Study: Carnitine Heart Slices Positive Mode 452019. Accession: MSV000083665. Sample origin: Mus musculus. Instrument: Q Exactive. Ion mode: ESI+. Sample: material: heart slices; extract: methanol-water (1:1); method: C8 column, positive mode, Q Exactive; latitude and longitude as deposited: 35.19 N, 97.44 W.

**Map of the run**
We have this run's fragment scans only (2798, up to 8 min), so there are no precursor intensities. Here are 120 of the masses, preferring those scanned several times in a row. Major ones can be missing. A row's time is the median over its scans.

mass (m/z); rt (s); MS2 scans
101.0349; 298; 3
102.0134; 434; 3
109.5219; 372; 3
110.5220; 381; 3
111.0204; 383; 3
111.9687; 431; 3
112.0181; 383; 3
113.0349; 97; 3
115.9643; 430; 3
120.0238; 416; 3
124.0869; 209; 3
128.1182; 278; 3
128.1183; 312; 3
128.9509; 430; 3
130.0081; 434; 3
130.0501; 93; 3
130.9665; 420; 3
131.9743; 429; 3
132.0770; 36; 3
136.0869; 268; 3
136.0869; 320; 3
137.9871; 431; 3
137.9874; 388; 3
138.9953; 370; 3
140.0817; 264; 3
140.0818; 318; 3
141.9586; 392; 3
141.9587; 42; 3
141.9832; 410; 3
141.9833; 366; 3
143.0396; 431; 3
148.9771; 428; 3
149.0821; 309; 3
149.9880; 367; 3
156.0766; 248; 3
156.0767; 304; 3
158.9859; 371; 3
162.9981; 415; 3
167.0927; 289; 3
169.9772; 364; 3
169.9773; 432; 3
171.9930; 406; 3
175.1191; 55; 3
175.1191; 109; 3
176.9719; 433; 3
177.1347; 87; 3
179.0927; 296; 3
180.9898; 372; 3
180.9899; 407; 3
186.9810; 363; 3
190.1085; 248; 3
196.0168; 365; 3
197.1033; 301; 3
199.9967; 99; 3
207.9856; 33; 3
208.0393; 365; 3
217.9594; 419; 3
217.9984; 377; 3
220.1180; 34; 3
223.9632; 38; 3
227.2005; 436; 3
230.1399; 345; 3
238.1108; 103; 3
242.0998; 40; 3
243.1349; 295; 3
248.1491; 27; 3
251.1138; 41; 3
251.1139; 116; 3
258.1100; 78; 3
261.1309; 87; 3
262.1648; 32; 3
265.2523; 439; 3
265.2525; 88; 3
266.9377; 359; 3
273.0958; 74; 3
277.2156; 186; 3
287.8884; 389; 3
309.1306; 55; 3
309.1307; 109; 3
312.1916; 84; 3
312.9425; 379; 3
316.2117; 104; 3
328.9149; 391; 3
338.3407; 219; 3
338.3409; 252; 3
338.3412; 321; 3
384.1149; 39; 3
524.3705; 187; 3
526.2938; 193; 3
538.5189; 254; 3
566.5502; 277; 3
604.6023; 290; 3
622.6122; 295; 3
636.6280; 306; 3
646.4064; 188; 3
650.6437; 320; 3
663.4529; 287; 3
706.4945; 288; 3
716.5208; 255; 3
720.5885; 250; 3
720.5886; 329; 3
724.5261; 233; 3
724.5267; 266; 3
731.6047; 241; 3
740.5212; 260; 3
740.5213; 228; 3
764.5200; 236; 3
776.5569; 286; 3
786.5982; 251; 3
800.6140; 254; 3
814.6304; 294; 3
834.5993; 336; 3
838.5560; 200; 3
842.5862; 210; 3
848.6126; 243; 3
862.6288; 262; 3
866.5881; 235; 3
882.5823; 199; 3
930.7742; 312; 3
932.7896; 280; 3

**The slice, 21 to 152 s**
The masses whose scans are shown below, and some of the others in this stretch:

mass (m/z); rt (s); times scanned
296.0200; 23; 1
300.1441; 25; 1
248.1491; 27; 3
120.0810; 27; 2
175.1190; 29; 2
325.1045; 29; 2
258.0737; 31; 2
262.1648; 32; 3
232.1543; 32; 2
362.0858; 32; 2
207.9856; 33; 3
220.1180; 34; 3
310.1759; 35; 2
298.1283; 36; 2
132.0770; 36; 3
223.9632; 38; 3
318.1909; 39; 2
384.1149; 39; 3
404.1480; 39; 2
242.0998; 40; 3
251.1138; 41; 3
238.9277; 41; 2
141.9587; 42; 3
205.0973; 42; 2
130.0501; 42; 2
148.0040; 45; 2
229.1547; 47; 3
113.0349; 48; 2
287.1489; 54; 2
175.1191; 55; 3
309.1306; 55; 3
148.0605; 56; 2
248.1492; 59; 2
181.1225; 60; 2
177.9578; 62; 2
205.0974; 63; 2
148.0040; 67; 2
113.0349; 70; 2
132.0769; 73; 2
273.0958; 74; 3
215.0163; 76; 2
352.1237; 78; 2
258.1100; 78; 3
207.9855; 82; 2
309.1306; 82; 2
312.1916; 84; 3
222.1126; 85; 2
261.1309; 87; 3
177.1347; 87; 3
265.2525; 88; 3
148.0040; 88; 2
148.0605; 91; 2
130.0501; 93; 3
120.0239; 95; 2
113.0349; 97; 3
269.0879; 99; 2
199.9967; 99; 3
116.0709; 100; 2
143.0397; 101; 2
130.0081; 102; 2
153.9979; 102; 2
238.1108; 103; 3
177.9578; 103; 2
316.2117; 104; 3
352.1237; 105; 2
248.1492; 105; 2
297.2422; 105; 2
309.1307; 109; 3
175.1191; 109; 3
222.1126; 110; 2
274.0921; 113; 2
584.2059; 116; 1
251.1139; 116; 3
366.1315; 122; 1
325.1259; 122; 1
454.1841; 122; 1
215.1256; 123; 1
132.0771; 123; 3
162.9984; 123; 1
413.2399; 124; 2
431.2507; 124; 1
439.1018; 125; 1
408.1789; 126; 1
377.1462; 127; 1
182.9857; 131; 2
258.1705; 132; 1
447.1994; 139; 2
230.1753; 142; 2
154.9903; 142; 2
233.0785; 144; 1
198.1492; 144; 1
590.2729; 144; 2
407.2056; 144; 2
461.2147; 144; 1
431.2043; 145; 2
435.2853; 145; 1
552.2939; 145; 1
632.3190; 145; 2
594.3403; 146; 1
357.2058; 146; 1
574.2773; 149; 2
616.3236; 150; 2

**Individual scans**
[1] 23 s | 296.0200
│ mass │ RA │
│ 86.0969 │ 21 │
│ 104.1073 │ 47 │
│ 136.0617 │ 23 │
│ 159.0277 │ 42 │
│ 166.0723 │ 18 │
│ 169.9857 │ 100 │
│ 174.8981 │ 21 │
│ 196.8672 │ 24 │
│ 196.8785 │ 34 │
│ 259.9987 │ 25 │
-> Fragments with one fitting formula: 86.0969 C5H12N+. Possible markers: 86.0969 (leucine or isoleucine immonium). No formula scored well. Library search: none.

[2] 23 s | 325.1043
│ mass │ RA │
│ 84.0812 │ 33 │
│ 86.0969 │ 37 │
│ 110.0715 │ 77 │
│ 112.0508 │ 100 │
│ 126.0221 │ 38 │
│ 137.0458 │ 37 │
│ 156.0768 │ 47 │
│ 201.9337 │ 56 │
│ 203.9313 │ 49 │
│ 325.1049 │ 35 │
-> Fragments with one fitting formula: 156.0768 C6H10N3O2+, 112.0508 C4H6N3O+, 110.0715 C5H8N3+, 86.0969 C5H12N+, 84.0812 C5H10N+. Possible markers: 110.0715 (histidine immonium), 86.0969 (leucine or isoleucine immonium), 84.0812 (lysine or pipecolate immonium). No formula scored well. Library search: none.

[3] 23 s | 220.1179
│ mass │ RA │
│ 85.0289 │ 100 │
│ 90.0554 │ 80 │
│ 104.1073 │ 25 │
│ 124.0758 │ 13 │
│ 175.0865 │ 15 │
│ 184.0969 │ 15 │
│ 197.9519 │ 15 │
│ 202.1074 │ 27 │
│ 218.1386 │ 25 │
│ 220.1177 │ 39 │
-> Tentatively pantothenic acid, CC(C)(CO)C(O)C(=O)NCCC(=O)O (C9H17NO5, [M+H]+). Likely class: Organooxygen compounds.
Assigned peaks: m/z 85.0289 C4H5O2+ | m/z 90.0554 C3H8NO2+ | m/z 104.1073 C5H14NO+ | m/z 124.0758 C7H10NO+ | m/z 184.0969 C9H14NO3+ loss of 2 H2O | m/z 202.1074 C9H16NO4+ loss of H2O | m/z 220.1177 C9H18NO5+ (precursor)
Possible structures for C9H17NO5 [M+H]+ (probability): pantothenic acid, CC(C)(CO)C(O)C(=O)NCCC(=O)O, p=0.65 | CC(C)(CO)C(O)C(=O)OCCC(N)=O, p=0.08 | 3-[(2,4-dihydroxy-4-methylpentanoyl)amino]propanoic acid, CC(C)(O)CC(O)C(=O)NCCC(=O)O, p=0.06 | 3-[(3,5-dihydroxy-3-methylpentanoyl)amino]propanoic acid, CC(O)(CCO)CC(=O)NCCC(=O)O, p=0.03 | other, p=0.18

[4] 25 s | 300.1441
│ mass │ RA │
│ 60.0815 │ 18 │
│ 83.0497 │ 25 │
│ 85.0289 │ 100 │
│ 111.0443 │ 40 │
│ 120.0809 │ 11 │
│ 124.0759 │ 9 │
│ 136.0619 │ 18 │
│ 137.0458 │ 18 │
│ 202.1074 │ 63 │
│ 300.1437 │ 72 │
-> Tentative composition C14H22NO6+.
Assigned peaks: m/z 60.0815 C3H10N+ | m/z 83.0497 C5H7O+ | m/z 85.0289 C4H5O2+ | m/z 111.0443 C6H7O2+ | m/z 120.0809 C8H10N+ | m/z 124.0759 C7H10NO+ | m/z 137.0458 C4H9O5+ | m/z 202.1074 C9H16NO4+ loss of C5H6O2 | m/z 300.1437 C14H22NO6+ (precursor)
Possible structures for C14H21NO6 [M+H]+ (probability): C=C(CC(=O)O)C(=C)C(=O)OC(CC(=O)[O-])C[N+](C)(C)C, p=0.12 | other, p=0.88

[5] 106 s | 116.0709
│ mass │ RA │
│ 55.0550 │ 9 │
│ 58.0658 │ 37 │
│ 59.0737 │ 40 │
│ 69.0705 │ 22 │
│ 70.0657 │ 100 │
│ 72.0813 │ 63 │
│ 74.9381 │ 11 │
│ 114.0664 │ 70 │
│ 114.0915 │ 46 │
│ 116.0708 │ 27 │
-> The ion is C5H10NO2+. Possibly formed in the source.
Assigned peaks: m/z 55.0550 C4H7+ loss of CH3NO2 | m/z 58.0658 C3H8N+ loss of C2H2O2 | m/z 70.0657 C4H8N+ loss of CH2O2 | m/z 72.0813 C4H10N+ loss of CO2 | m/z 116.0708 C5H10NO2+ (precursor)

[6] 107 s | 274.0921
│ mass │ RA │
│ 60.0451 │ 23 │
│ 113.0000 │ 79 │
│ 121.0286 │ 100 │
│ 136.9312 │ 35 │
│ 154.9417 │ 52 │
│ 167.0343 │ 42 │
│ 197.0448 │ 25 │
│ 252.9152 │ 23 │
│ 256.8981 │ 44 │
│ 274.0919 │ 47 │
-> The ion is C11H16NO7+. Possibly formed in the source.
Assigned peaks: m/z 60.0451 C2H6NO+ | m/z 121.0286 C7H5O2+ | m/z 167.0343 C8H7O4+ | m/z 197.0448 C9H9O5+ loss of C2H7NO2 | m/z 274.0919 C11H16NO7+ (precursor)

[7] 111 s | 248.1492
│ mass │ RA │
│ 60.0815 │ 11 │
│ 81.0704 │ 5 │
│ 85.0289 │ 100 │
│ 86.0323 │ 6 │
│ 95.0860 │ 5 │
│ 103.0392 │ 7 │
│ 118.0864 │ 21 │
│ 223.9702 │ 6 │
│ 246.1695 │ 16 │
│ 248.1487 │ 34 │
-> CAR 4:0;O, C11H21NO5, [M+H]+; acylcarnitine by its class-specific fragments.
Assigned peaks: m/z 60.0815 C3H10N+ | m/z 81.0704 C6H9+ | m/z 85.0289 C4H5O2+ | m/z 95.0860 C7H11+ | m/z 103.0392 C4H7O3+ | m/z 118.0864 C5H12NO2+ | m/z 248.1487 C11H22NO5+ (precursor)

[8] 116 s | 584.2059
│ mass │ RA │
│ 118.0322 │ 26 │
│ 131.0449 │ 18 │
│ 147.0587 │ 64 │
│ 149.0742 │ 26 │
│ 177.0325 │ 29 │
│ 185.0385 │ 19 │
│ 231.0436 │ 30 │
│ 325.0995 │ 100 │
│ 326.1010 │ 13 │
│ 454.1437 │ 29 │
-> Likely formula C21H37N5O10S2 ([M+H]+, ion C21H38N5O10S2+).
Assigned peaks: m/z 118.0322 C4H8NOS+ | m/z 131.0449 C4H7N2O3+ | m/z 147.0587 C5H11N2OS+ | m/z 149.0742 C5H13N2OS+ | m/z 454.1437 C15H28N5O7S2+
Possible structures for C21H37N5O10S2 [M+H]+ (probability): CC(C)(CO)C(O)C(=O)NCCC(=O)NCCSSCC(NC(=O)CCC(N)C(=O)O)C(=O)NCC(=O)O (in silico), p=0.23 | other, p=0.77

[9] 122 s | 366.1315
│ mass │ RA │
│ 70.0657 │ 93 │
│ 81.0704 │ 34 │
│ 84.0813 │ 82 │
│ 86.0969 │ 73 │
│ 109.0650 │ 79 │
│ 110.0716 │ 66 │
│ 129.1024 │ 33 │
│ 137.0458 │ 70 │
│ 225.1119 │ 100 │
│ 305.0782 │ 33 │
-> Fragments with one fitting formula: 110.0716 C5H8N3+, 86.0969 C5H12N+, 84.0813 C5H10N+, 81.0704 C6H9+, 70.0657 C4H8N+. Possible markers: 110.0716 (histidine immonium), 84.0813 (lysine or pipecolate immonium), 70.0657 (proline immonium). No formula scored well. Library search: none.

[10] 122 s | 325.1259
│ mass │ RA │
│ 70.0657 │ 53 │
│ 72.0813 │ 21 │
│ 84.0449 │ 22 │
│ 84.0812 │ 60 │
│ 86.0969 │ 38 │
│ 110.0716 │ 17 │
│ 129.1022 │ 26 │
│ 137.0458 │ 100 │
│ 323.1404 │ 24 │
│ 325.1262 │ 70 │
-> Fragments with one fitting formula: 110.0716 C5H8N3+, 86.0969 C5H12N+, 84.0812 C5H10N+, 84.0449 C4H6NO+, 72.0813 C4H10N+, 70.0657 C4H8N+. Possible markers: 110.0716 (histidine immonium), 84.0812 (lysine or pipecolate immonium), 84.0449 (glutamate or glutamine fragment). Candidate ion formulas, none certain: C12H17N6O5+ 0.18. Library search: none.

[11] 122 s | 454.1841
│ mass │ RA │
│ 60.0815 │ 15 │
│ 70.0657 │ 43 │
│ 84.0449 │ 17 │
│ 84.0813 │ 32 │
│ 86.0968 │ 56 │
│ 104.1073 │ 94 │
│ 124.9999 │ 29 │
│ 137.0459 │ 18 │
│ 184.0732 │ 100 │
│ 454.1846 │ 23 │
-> Fragments with one fitting formula: 104.1073 C5H14NO+, 86.0968 C5H12N+, 84.0813 C5H10N+, 84.0449 C4H6NO+, 70.0657 C4H8N+, 60.0815 C3H10N+. Possible markers: 104.1073 (choline), 84.0813 (lysine or pipecolate immonium), 84.0449 (glutamate or glutamine fragment). No formula scored well. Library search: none.

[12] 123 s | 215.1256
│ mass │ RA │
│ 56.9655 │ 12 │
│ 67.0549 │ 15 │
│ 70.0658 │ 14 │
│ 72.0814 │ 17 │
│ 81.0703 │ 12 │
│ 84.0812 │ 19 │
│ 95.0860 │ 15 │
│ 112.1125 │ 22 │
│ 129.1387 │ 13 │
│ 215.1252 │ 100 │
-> Fragments with one fitting formula: 112.1125 C7H14N+, 84.0812 C5H10N+, 72.0814 C4H10N+, 70.0658 C4H8N+. Possible markers: 84.0812 (lysine or pipecolate immonium), 70.0658 (proline immonium). No formula scored well. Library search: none.

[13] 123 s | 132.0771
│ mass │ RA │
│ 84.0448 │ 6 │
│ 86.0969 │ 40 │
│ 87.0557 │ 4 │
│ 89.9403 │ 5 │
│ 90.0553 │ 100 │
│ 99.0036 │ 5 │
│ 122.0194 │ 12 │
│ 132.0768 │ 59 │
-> Likely Creatine, CN(CC(=O)O)C(=N)N (C4H9N3O2, [M+H]+).
Assigned peaks: m/z 87.0557 C3H7N2O+ loss of CH3NO | m/z 90.0553 C3H8NO2+ loss of CH2N2 | m/z 132.0768 C4H10N3O2+ (precursor)
Possible structures for C4H9N3O2 [M+H]+ (probability): Creatine, CN(CC(=O)O)C(=N)N, p=0.81 | other, p=0.19

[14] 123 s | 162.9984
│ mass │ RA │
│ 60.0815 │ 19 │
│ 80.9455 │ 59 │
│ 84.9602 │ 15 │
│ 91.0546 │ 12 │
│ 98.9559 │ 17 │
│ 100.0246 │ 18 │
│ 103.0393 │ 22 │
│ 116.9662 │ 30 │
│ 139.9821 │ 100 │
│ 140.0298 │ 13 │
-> Reads as inorganic or metal-containing ion.

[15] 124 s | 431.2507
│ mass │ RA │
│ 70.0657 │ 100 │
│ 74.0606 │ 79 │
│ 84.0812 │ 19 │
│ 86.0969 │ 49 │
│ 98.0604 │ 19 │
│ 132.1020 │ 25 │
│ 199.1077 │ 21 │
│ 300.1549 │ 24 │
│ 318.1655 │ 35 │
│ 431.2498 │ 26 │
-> Likely formula C19H34N4O7 ([M+H]+, ion C19H35N4O7+).
Assigned peaks: m/z 70.0657 C4H8N+ | m/z 74.0606 C3H8NO+ | m/z 84.0812 C5H10N+ | m/z 86.0969 C5H12N+ | m/z 98.0604 C5H8NO+ | m/z 132.1020 C6H14NO2+ | m/z 199.1077 C9H15N2O3+ | m/z 300.1549 C13H22N3O5+ | m/z 318.1655 C13H24N3O6+ | m/z 431.2498 C19H35N4O7+ (precursor)
Possible structures for C19H34N4O7 [M+H]+ (probability): CCC(C)C(NC(=O)C(NC(=O)C1CCCN1C(=O)C(N)C(C)O)C(C)O)C(=O)O (in silico), p=0.07 | CC(C)CC(NC(=O)C(NC(=O)C1CCCN1C(=O)C(N)C(C)O)C(C)O)C(=O)O (in silico), p=0.06 | other, p=0.87

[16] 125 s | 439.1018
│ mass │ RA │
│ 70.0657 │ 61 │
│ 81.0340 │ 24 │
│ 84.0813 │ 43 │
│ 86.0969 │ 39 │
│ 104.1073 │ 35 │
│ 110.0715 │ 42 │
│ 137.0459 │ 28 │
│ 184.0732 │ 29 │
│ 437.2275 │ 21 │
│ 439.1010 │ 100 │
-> Tentative composition C17H20N4O8P+.
Assigned peaks: m/z 70.0657 C4H8N+ | m/z 81.0340 C5H5O+ | m/z 84.0813 C5H10N+ | m/z 86.0969 C5H12N+ | m/z 104.1073 C5H14NO+ | m/z 110.0715 C5H8N3+ | m/z 137.0459 C5H5N4O+ | m/z 439.1010 C17H20N4O8P+ (precursor)
Possible structures for C17H19N4O8P [M+H]+ (probability): Cc1cc2nc3c(O)nc(=O)nc-3n(CC(O)C(O)C3COP(=O)(O)O3)c2cc1C, p=0.48 | other, p=0.52

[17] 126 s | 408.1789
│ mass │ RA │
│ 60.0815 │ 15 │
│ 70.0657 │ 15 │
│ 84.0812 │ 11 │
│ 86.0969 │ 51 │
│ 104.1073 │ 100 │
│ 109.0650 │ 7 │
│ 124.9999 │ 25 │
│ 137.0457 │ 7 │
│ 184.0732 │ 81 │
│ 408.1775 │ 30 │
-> Ion C17H23FN7O4+; neutral C17H22FN7O4, RDBE 10; structure open.
Assigned peaks: m/z 60.0815 C3H10N+ | m/z 70.0657 C4H8N+ | m/z 84.0812 C5H10N+ | m/z 86.0969 C5H12N+ | m/z 104.1073 C5H14NO+ | m/z 109.0650 C7H9O+ | m/z 137.0457 C5H5N4O+ | m/z 408.1775 C17H23FN7O4+ (precursor)

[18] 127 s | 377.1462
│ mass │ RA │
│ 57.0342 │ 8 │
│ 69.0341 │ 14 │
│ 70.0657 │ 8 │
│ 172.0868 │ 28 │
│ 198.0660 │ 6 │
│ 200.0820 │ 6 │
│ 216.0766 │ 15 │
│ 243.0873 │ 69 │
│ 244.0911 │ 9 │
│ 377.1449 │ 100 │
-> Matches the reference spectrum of Riboflavin. Formula C17H20N4O6, ion [M+H]+, structure Cc1cc2nc3c(=O)[nH]c(=O)nc-3n(CC(O)C(O)C(O)CO)c2cc1C.
Assigned peaks: m/z 57.0342 C3H5O+ | m/z 69.0341 C4H5O+ | m/z 172.0868 C10H10N3+ | m/z 198.0660 C11H8N3O+ | m/z 200.0820 C11H10N3O+ | m/z 216.0766 C11H10N3O2+ | m/z 377.1449 C17H21N4O6+ (precursor)

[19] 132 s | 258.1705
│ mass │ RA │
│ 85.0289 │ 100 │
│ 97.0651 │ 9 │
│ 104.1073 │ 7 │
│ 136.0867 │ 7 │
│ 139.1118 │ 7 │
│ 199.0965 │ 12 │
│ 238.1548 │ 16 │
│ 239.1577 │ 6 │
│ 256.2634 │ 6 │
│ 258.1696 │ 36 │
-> acylcarnitine; CAR 6:1; C13H23NO4; [M+H]+.
Assigned peaks: m/z 85.0289 C4H5O2+ | m/z 97.0651 C6H9O+ | m/z 104.1073 C5H14NO+ | m/z 139.1118 C9H15O+ | m/z 199.0965 C10H15O4+ loss of C3H9N | m/z 258.1696 C13H24NO4+ (precursor)

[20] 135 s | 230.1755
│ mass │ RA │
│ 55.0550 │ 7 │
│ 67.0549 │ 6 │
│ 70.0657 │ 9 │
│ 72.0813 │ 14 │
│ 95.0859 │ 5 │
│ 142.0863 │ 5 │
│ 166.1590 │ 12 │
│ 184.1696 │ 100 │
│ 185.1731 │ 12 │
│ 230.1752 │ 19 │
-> Likely formula C12H23NO3 ([M+H]+, ion C12H24NO3+).
Assigned peaks: m/z 55.0550 C4H7+ | m/z 67.0549 C5H7+ | m/z 70.0657 C4H8N+ | m/z 72.0813 C4H10N+ | m/z 95.0859 C7H11+ | m/z 142.0863 C7H12NO2+ loss of C5H12O | m/z 166.1590 C11H20N+ loss of CH2O2 + H2O | m/z 184.1696 C11H22NO+ loss of CH2O2 | m/z 230.1752 C12H24NO3+ (precursor)

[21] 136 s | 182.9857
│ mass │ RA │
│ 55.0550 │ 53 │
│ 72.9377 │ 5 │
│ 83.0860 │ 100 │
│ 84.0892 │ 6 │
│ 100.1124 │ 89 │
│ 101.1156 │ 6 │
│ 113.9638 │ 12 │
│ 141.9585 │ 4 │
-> Reads as iron adduct ion (FeC5H7N2O2+). This scan alone may not settle the call.

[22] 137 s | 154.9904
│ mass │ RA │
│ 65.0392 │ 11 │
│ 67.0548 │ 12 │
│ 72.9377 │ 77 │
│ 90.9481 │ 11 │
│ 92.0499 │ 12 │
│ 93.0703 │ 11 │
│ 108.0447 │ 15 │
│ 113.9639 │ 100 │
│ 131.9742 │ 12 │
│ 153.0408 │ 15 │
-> Reads as iron adduct ion (FeC4H7N2O+).

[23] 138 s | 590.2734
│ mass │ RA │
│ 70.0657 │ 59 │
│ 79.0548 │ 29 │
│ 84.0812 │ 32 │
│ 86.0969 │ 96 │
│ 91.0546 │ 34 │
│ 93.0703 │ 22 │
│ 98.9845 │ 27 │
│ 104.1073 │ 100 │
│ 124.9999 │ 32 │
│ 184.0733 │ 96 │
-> Fragments with one fitting formula: 104.1073 C5H14NO+, 93.0703 C7H9+, 91.0546 C7H7+, 86.0969 C5H12N+, 84.0812 C5H10N+, 79.0548 C6H7+, 70.0657 C4H8N+. Possible markers: 104.1073 (choline), 91.0546 (benzyl or tropylium), 84.0812 (lysine or pipecolate immonium). No formula scored well. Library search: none.

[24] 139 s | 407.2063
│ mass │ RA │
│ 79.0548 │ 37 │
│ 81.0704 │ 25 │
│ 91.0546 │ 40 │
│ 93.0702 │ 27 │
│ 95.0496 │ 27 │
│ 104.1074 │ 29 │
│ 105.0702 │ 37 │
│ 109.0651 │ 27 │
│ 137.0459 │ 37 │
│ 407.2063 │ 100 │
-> Fragments with one fitting formula: 109.0651 C7H9O+, 105.0702 C8H9+, 104.1074 C5H14NO+, 95.0496 C6H7O+, 93.0702 C7H9+, 91.0546 C7H7+, 81.0704 C6H9+, 79.0548 C6H7+. Possible markers: 104.1074 (choline), 91.0546 (benzyl or tropylium). Candidate ion formulas, none certain: C23H27N4O3+ 0.22. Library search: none.

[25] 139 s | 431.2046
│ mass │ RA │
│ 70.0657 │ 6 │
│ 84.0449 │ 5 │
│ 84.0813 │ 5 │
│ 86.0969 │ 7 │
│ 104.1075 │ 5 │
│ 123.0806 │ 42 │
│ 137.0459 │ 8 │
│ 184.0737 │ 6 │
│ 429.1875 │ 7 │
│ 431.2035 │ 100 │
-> Fragments with one fitting formula: 104.1075 C5H14NO+, 86.0969 C5H12N+, 84.0813 C5H10N+, 84.0449 C4H6NO+, 70.0657 C4H8N+. No formula scored well. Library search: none.

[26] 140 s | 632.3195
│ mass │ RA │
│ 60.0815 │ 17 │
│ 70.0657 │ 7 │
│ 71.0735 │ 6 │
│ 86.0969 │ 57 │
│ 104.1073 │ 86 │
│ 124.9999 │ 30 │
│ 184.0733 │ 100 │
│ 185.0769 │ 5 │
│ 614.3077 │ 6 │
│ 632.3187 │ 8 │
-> Fragments with one fitting formula: 104.1073 C5H14NO+, 86.0969 C5H12N+, 70.0657 C4H8N+, 60.0815 C3H10N+. Possible markers: 104.1073 (choline). Candidate ion formulas, none certain: C35H47NNaO8+ 0.17. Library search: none.

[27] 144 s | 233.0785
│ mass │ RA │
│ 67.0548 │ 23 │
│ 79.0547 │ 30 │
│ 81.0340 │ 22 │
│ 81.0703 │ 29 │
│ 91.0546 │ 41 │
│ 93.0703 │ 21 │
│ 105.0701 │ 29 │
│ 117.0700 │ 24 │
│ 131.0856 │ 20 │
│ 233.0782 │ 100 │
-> Fragments with one fitting formula: 131.0856 C10H11+, 117.0700 C9H9+, 105.0701 C8H9+, 93.0703 C7H9+, 91.0546 C7H7+, 81.0703 C6H9+, 81.0340 C5H5O+, 79.0547 C6H7+, 67.0548 C5H7+. Possible markers: 91.0546 (benzyl or tropylium). No formula scored well. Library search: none.

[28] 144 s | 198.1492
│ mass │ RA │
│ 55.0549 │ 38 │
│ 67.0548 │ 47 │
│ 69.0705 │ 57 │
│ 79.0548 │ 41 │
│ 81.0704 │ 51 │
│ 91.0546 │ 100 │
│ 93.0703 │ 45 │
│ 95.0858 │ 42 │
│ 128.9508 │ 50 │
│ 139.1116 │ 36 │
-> Tentative composition C11H20NO2+.
Assigned peaks: m/z 55.0549 C4H7+ | m/z 67.0548 C5H7+ | m/z 69.0705 C5H9+ | m/z 79.0548 C6H7+ | m/z 81.0704 C6H9+ | m/z 91.0546 C7H7+ | m/z 93.0703 C7H9+ | m/z 95.0858 C7H11+ | m/z 139.1116 C9H15O+ loss of C2H5NO

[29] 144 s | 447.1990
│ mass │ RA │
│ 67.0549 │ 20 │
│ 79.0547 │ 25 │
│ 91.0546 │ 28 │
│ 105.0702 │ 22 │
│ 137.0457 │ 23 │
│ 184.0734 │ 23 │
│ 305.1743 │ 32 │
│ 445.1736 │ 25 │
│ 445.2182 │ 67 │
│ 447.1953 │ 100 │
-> Fragments with one fitting formula: 105.0702 C8H9+, 91.0546 C7H7+, 79.0547 C6H7+, 67.0549 C5H7+. Possible markers: 91.0546 (benzyl or tropylium). No formula scored well. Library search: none.

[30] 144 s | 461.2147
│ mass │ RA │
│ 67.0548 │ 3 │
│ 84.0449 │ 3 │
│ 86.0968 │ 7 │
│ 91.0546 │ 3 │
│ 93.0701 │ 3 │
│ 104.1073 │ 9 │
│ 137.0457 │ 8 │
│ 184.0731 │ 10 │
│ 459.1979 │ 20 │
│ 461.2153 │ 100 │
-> Fragments with one fitting formula: 104.1073 C5H14NO+, 93.0701 C7H9+, 91.0546 C7H7+, 86.0968 C5H12N+, 84.0449 C4H6NO+, 67.0548 C5H7+. Possible markers: 104.1073 (choline), 91.0546 (benzyl or tropylium), 84.0449 (glutamate or glutamine fragment). No formula scored well. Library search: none.

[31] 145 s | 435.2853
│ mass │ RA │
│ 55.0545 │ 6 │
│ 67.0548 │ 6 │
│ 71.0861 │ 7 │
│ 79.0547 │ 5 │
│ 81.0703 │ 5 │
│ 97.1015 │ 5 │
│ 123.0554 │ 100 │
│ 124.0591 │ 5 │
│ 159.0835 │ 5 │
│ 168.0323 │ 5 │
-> Fragments with one fitting formula: 97.1015 C7H13+, 81.0703 C6H9+, 79.0547 C6H7+, 71.0861 C5H11+, 67.0548 C5H7+, 55.0545 C4H7+. No formula scored well. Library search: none.

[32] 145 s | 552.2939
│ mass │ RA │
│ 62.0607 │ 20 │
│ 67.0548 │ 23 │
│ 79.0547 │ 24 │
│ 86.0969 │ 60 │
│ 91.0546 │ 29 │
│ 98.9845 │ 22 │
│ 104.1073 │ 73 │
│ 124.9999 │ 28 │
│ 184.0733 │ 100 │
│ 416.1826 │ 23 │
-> Fragments with one fitting formula: 104.1073 C5H14NO+, 91.0546 C7H7+, 86.0969 C5H12N+, 79.0547 C6H7+, 67.0548 C5H7+, 62.0607 C2H8NO+. Possible markers: 104.1073 (choline), 91.0546 (benzyl or tropylium). No formula scored well. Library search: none.

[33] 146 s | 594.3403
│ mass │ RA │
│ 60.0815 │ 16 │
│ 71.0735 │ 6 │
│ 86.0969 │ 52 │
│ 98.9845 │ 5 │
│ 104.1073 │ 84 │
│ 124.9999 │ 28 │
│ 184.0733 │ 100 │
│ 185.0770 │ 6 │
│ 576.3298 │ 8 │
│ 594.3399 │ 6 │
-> Candidate ion formulas, none certain: C28H53NO10P+ 0.85; C33H49NNaO7+ 0.09. Top candidate: [M+H]+ of C28H52NO10P. If C28H53NO10P+: assigned product ions: 576.3298 C28H51NO9P+, 124.9999 C2H6O4P+, 104.1073 C5H14NO+, 98.9845 H4O4P+, 86.0969 C5H12N+, 60.0815 C3H10N+. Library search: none.

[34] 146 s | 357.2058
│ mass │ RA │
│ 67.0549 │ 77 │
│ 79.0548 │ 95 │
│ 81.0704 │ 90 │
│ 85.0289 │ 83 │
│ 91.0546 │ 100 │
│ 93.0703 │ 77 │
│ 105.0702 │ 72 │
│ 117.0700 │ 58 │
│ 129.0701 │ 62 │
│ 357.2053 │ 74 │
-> Fragments with one fitting formula: 129.0701 C10H9+, 117.0700 C9H9+, 105.0702 C8H9+, 93.0703 C7H9+, 91.0546 C7H7+, 85.0289 C4H5O2+, 81.0704 C6H9+, 79.0548 C6H7+, 67.0549 C5H7+. Possible markers: 91.0546 (benzyl or tropylium). No formula scored well. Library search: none.

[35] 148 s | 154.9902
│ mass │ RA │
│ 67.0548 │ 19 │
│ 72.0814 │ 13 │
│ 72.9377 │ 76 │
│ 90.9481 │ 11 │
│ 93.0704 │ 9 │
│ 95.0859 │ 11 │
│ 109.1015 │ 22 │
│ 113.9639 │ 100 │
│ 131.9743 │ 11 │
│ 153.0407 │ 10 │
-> Reads as iron adduct ion (FeC4H7N2O+).

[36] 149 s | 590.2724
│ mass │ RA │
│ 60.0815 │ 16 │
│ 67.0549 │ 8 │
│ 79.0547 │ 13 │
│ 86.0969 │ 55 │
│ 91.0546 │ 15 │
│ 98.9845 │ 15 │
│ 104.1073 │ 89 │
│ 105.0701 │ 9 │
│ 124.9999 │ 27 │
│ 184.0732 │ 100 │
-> Fragments with one fitting formula: 105.0701 C8H9+, 104.1073 C5H14NO+, 91.0546 C7H7+, 86.0969 C5H12N+, 79.0547 C6H7+, 67.0549 C5H7+, 60.0815 C3H10N+. Possible markers: 104.1073 (choline). Candidate ion formulas, none certain: C27H45NO11P+ 0.20. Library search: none.

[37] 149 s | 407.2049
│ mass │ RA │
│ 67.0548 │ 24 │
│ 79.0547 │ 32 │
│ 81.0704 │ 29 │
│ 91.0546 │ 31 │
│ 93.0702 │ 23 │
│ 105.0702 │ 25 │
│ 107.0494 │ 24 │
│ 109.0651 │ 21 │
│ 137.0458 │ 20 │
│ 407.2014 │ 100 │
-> Fragments with one fitting formula: 109.0651 C7H9O+, 105.0702 C8H9+, 93.0702 C7H9+, 91.0546 C7H7+, 81.0704 C6H9+, 79.0547 C6H7+, 67.0548 C5H7+. Possible markers: 91.0546 (benzyl or tropylium). No formula scored well. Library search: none.

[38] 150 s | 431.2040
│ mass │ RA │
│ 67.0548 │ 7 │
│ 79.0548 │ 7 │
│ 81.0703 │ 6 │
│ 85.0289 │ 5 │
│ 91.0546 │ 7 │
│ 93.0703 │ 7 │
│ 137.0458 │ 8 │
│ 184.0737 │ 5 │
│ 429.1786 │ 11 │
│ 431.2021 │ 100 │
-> Fragments with one fitting formula: 93.0703 C7H9+, 91.0546 C7H7+, 85.0289 C4H5O2+, 81.0703 C6H9+, 79.0548 C6H7+, 67.0548 C5H7+. Possible markers: 91.0546 (benzyl or tropylium). No formula scored well. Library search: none.

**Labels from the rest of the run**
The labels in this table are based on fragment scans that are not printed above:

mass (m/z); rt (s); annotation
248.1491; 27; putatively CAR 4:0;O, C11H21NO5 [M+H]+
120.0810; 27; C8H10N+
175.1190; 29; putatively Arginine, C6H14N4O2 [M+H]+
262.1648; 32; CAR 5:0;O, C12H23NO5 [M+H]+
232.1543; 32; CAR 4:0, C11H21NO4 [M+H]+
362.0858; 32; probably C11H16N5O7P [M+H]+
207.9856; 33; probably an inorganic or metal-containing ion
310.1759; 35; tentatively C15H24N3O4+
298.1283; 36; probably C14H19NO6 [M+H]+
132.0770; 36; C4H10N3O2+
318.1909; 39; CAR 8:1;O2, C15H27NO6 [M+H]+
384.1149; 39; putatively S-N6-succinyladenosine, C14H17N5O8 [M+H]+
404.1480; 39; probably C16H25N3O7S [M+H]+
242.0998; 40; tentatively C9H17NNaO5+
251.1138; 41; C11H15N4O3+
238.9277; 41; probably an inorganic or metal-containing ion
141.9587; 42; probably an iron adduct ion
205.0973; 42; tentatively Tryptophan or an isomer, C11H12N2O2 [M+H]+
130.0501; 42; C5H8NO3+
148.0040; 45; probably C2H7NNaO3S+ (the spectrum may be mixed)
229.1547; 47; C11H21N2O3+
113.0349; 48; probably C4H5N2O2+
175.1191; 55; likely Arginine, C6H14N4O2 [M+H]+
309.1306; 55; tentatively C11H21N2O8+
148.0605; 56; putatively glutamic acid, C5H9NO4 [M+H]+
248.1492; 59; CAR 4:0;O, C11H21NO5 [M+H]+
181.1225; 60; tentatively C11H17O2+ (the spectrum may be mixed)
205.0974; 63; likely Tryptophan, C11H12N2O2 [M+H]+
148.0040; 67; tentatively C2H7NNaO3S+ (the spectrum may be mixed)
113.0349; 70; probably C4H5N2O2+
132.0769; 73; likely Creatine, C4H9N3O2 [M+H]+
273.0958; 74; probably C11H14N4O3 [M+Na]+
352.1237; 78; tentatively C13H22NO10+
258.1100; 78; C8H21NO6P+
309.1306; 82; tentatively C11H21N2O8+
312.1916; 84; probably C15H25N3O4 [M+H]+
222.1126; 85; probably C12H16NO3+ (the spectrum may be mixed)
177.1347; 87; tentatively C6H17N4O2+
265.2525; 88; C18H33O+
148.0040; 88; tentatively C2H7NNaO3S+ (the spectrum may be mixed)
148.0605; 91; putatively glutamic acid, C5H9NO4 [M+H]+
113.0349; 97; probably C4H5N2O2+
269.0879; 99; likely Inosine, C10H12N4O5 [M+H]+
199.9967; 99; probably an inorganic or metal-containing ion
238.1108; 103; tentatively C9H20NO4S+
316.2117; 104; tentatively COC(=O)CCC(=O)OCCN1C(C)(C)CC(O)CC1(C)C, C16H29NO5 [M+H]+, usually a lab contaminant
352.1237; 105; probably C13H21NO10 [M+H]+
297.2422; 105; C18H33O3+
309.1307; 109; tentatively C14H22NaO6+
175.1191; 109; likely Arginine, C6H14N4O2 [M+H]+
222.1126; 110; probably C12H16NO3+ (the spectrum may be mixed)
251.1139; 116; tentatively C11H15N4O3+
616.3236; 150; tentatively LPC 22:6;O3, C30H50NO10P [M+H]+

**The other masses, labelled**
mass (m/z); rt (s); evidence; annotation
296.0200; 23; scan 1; unassigned
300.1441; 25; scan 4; tentatively C14H22NO6+
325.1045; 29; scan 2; unassigned
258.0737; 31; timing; probably [M+K]+ of the molecule that gives 220.1180 (tentatively pantothenic acid)
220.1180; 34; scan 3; tentatively pantothenic acid, C9H17NO5 [M+H]+
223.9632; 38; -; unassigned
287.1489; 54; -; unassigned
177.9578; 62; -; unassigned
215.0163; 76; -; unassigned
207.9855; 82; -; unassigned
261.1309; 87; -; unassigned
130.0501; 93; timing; probably [M+H-H2O]+ of the molecule that gives 148.0605 (putatively glutamic acid)
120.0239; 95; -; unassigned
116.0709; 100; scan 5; C5H10NO2+
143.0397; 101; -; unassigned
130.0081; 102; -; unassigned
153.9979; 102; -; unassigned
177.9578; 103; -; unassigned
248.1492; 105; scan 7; CAR 4:0;O, C11H21NO5 [M+H]+
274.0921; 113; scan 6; C11H16NO7+
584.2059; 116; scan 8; probably C21H37N5O10S2 [M+H]+
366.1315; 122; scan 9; unassigned
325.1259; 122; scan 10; unassigned
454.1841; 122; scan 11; unassigned
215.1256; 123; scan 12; unassigned
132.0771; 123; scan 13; likely Creatine, C4H9N3O2 [M+H]+
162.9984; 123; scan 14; probably an inorganic or metal-containing ion
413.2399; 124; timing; probably [M+H-H2O]+ of the molecule that gives 431.2507 (C19H34N4O7)
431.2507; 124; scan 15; probably C19H34N4O7 [M+H]+
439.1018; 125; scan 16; tentatively C17H20N4O8P+
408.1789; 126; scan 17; C17H23FN7O4+
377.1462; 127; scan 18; putatively Riboflavin, C17H20N4O6 [M+H]+
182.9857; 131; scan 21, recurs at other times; probably an iron adduct ion (perhaps background, or a peak's tail)
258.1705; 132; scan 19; CAR 6:1, C13H23NO4 [M+H]+
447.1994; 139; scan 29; unassigned
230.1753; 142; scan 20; probably C12H23NO3 [M+H]+
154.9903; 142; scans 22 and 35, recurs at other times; probably an iron adduct ion (perhaps background, or a peak's tail)
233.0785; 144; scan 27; unassigned
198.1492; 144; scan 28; tentatively C11H20NO2+
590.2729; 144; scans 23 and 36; unassigned
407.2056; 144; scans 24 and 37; unassigned
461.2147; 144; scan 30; unassigned
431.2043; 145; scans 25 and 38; unassigned
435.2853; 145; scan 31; unassigned
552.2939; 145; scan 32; unassigned
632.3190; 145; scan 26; unassigned
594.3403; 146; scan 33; unassigned
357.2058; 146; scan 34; unassigned
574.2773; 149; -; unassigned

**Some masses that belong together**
- At 34 s, 2 masses probably come from one molecule, tentatively pantothenic acid (C9H17NO5): 220.1180 [M+H]+ and 258.0737 [M+K]+.
- At 91 s, 2 masses probably come from one molecule, putatively glutamic acid (C5H9NO4): 148.0605 [M+H]+ and 130.0501 [M+H-H2O]+.
- At 124 s, 2 masses probably come from one molecule, C19H34N4O7: 431.2507 [M+H]+ and 413.2399 [M+H-H2O]+.